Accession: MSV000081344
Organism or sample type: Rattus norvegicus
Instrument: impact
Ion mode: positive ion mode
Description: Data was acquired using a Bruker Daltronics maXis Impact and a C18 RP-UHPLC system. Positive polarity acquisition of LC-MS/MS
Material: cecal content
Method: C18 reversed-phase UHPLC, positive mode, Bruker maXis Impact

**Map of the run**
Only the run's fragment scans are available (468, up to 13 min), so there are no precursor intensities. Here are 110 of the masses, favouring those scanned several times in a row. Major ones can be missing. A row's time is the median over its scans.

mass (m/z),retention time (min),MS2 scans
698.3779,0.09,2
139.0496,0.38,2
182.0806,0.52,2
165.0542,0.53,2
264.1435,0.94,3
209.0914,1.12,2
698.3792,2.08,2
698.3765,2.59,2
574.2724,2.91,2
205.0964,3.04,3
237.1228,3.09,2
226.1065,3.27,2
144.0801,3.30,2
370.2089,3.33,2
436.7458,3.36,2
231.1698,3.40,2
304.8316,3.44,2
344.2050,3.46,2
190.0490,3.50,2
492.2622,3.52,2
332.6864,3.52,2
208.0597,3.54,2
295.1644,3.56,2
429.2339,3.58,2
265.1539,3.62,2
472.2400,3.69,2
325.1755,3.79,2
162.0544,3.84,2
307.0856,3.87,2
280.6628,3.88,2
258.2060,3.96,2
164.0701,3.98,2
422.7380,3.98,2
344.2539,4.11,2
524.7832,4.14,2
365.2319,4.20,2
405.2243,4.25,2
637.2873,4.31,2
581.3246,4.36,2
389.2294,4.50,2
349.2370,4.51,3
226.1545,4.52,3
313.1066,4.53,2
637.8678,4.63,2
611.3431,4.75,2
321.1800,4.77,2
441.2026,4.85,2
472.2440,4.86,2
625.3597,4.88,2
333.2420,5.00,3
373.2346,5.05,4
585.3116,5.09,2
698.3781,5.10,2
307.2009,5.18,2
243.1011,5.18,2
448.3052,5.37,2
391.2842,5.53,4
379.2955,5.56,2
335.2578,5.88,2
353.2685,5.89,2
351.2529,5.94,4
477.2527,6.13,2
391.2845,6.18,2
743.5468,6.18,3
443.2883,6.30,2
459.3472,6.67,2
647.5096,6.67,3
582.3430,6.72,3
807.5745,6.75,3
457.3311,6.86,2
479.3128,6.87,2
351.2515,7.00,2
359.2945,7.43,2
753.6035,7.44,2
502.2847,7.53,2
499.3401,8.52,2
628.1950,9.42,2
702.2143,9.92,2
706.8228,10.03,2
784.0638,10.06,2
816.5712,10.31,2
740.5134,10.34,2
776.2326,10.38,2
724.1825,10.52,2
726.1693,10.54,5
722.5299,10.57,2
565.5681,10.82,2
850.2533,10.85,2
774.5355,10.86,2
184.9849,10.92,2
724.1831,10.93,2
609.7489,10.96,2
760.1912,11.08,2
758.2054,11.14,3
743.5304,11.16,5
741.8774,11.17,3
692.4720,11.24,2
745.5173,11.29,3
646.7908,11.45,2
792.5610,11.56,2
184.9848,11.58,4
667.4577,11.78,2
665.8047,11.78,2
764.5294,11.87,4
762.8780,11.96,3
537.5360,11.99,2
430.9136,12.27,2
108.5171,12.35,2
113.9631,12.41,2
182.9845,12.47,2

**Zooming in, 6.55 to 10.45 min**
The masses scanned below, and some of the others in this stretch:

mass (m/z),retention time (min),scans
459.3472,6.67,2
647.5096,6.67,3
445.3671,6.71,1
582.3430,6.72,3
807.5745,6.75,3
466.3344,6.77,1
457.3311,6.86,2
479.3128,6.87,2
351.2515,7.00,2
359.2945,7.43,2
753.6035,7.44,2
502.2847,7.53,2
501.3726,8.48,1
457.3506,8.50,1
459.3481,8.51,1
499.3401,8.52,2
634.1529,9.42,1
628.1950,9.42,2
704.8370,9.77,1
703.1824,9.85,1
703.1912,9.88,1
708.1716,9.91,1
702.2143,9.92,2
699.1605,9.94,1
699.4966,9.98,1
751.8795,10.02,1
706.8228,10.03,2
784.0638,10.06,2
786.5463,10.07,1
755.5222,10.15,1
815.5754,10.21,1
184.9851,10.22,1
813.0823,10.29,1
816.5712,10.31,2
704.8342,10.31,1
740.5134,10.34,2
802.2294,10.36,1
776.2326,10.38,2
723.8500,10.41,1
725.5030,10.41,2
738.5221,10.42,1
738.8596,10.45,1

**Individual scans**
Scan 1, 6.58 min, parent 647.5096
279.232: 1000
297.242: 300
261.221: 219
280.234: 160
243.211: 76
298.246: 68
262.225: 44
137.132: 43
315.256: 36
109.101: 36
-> Best ion formula, uncertain: C36H71O9+. Confidence 0.57.
Assigned peaks: m/z 137.132 C10H17+; m/z 243.211 C18H27+; m/z 261.221 C18H29O+; m/z 279.232 C18H31O2+; m/z 297.242 C18H33O3+

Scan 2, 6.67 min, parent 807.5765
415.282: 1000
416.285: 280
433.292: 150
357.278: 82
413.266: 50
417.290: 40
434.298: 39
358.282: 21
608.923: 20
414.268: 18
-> The ion is C48H80NaO8+. Confidence 1.00. Likely class: Steroids and steroid derivatives.

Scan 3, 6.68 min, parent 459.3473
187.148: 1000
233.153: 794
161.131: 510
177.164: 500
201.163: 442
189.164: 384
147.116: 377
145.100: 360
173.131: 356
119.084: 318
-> The ion is C29H47O4+. Confidence 1.00. Likely class: Prenol lipids.
Assigned peaks: m/z 119.084 C9H11+; m/z 145.100 C11H13+; m/z 147.116 C11H15+; m/z 161.131 C12H17+; m/z 173.131 C13H17+; m/z 177.164 C13H21+; m/z 187.148 C14H19+; m/z 189.164 C14H21+; m/z 201.163 C15H21+; m/z 233.153 C15H21O2+

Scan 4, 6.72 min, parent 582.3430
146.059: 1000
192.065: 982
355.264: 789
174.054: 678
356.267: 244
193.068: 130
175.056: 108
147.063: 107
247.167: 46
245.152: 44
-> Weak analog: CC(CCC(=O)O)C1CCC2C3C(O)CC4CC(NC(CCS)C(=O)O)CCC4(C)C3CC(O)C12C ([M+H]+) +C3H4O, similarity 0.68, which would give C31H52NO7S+.

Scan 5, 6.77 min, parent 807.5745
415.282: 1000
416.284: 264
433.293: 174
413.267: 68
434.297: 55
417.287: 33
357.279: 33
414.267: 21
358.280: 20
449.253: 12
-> The ion is C48H80NaO8+. Confidence 1.00. Likely class: Steroids and steroid derivatives.

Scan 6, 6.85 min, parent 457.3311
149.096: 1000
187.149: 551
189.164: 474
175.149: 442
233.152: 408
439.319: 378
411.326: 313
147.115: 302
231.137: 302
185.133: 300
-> C29H45O4+; most likely C29H44O4 as [M+H]+. No structure assigned. Confidence 0.85.
Assigned peaks: m/z 147.115 C11H15+; m/z 149.096 C10H13O+; m/z 175.149 C13H19+; m/z 185.133 C14H17+; m/z 187.149 C14H19+; m/z 189.164 C14H21+; m/z 231.137 C15H19O2+; m/z 233.152 C15H21O2+; m/z 411.326 C28H43O2+; m/z 439.319 C29H43O3+
Chance of each structure for C29H44O4 [M+H]+: 30-Norhederagenin, C=C1CCC2(C(=O)O)CCC3(C)C(=CCC4C5(C)CCC(O)C(C)(CO)C5CCC43C)C2C1 0.11; CC(C)=CCCC1=C2C(CC3(C)C2CC(O)C2C4(C)CCC(O)C(C)C4CCC23C)OC1=O 0.04; not listed 0.85

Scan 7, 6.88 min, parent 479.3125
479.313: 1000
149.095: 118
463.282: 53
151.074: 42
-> Comes out with scan 6, and the two masses fit one molecule, C29H44O4, as [M+H]+ there and [M+Na]+ here. Without that clue: Best ion formula, uncertain: C24H48O7P+. May be an in-source fragment. Confidence 0.67.
Assigned peaks: m/z 149.095 C10H13O+; m/z 151.074 C9H11O2+; m/z 463.282 C23H44O7P+; m/z 479.313 precursor

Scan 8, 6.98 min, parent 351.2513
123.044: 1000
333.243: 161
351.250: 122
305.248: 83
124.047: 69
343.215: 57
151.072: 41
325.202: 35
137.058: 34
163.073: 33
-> Formula candidates: C21H35O4+ 0.94. If right, neutral C21H34O4, [M+H]+. Assuming C21H35O4+: fragments: 333.243 C21H33O3+, 305.248 C20H33O2+, 123.044 C7H7O2+.

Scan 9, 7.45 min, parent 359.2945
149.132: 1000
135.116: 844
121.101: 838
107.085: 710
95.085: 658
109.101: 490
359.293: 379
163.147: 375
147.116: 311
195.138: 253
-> The ion is C24H39O2+. Confidence 1.00. Likely class: Steroids and steroid derivatives.
Assigned peaks: m/z 95.085 C7H11+; m/z 107.085 C8H11+; m/z 109.101 C8H13+; m/z 121.101 C9H13+; m/z 135.116 C10H15+; m/z 147.116 C11H15+; m/z 149.132 C11H17+; m/z 163.147 C12H19+; m/z 195.138 C12H19O2+; m/z 359.293 precursor

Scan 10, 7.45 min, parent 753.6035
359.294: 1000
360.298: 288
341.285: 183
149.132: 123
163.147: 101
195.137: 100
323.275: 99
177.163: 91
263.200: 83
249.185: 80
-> The ion is C48H81O6+. Confidence 1.00. Likely class: Steroids and steroid derivatives.
Assigned peaks: m/z 149.132 C11H17+; m/z 163.147 C12H19+; m/z 177.163 C13H21+; m/z 195.137 C12H19O2+; m/z 249.185 C16H25O2+; m/z 263.200 C17H27O2+; m/z 323.275 C24H35+; m/z 341.285 C24H37O+; m/z 359.294 C24H39O2+

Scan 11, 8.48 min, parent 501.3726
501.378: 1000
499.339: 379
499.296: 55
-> Best ion formula, uncertain: C26H54NaO7+. This ion alone may not settle the call.

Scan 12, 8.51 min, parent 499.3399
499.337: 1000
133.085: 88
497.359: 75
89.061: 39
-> Best ion formula, uncertain: C29H48NaO5+. This scan alone may not settle the call.

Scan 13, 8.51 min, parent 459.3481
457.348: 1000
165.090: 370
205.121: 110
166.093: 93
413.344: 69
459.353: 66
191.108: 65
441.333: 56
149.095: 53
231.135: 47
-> Best ion formula, uncertain: C29H47O4+. This scan alone may not settle the call. Some main peaks are unassigned, so the spectrum may be mixed.

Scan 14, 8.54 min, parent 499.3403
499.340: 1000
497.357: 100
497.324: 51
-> C29H48NaO5+; most likely C29H48O5 as [M+Na]+. No structure assigned.

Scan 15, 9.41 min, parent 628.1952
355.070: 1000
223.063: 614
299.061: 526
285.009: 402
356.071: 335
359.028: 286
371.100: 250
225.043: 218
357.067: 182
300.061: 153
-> Likely siloxane background ion. Confidence 0.95.

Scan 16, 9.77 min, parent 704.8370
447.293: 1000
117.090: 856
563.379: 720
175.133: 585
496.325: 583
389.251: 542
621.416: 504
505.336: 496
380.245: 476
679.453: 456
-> Likely siloxane background ion. This scan alone may not settle the call. Confidence 0.92.

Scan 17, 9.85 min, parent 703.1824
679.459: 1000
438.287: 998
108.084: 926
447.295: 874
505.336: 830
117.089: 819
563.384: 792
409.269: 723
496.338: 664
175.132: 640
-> Not annotated.

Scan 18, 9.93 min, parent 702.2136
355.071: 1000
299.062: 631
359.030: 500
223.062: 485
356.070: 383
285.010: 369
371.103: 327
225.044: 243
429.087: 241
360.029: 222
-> Likely siloxane background ion. Confidence 0.95.

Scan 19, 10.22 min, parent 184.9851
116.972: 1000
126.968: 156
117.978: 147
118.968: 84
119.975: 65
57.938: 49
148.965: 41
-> Likely inorganic or metal-containing ion. Confidence 0.80.

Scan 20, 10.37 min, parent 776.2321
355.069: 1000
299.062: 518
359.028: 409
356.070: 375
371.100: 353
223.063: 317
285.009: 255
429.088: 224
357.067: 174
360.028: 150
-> Likely siloxane background ion. Confidence 0.95.

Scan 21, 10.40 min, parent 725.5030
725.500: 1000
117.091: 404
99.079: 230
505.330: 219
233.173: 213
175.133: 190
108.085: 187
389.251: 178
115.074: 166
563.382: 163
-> No confident match or formula.

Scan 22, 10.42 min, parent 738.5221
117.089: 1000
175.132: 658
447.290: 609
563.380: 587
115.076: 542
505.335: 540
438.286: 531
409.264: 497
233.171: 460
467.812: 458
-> Small ions: 115.076 C6H11O2+.

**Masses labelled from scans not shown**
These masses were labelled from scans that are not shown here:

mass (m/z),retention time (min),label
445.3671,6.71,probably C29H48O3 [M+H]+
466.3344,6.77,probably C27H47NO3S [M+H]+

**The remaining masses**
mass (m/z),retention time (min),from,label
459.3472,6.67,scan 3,C29H47O4+
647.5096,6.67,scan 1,tentatively C36H71O9+
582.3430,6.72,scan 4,no label
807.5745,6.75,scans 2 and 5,C48H80NaO8+
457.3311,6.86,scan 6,probably C29H44O4 [M+H]+
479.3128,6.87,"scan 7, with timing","tentatively C24H48O7P+, though it may just be [M+Na]+ of the molecule that gives 457.3311 (C29H44O4)"
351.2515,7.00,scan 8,no label
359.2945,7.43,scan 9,C24H39O2+
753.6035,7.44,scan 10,C48H81O6+
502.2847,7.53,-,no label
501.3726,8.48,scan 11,tentatively C26H54NaO7+
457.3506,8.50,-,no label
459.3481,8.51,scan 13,tentatively C29H47O4+ (the spectrum may be mixed)
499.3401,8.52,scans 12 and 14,probably C29H48O5 [M+Na]+
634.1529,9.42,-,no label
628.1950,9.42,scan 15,probably a siloxane background ion
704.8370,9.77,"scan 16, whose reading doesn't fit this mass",no label
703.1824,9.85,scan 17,no label
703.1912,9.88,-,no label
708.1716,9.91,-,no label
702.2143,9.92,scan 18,probably a siloxane background ion
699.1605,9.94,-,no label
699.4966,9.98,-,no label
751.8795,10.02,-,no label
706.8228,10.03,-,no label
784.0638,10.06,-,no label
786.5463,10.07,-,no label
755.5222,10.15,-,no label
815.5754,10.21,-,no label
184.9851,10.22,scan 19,probably an inorganic or metal-containing ion
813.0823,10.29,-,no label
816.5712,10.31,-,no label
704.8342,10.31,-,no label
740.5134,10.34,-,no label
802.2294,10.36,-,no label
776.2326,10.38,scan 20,probably a siloxane background ion
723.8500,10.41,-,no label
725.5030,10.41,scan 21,no label
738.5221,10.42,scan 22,no label
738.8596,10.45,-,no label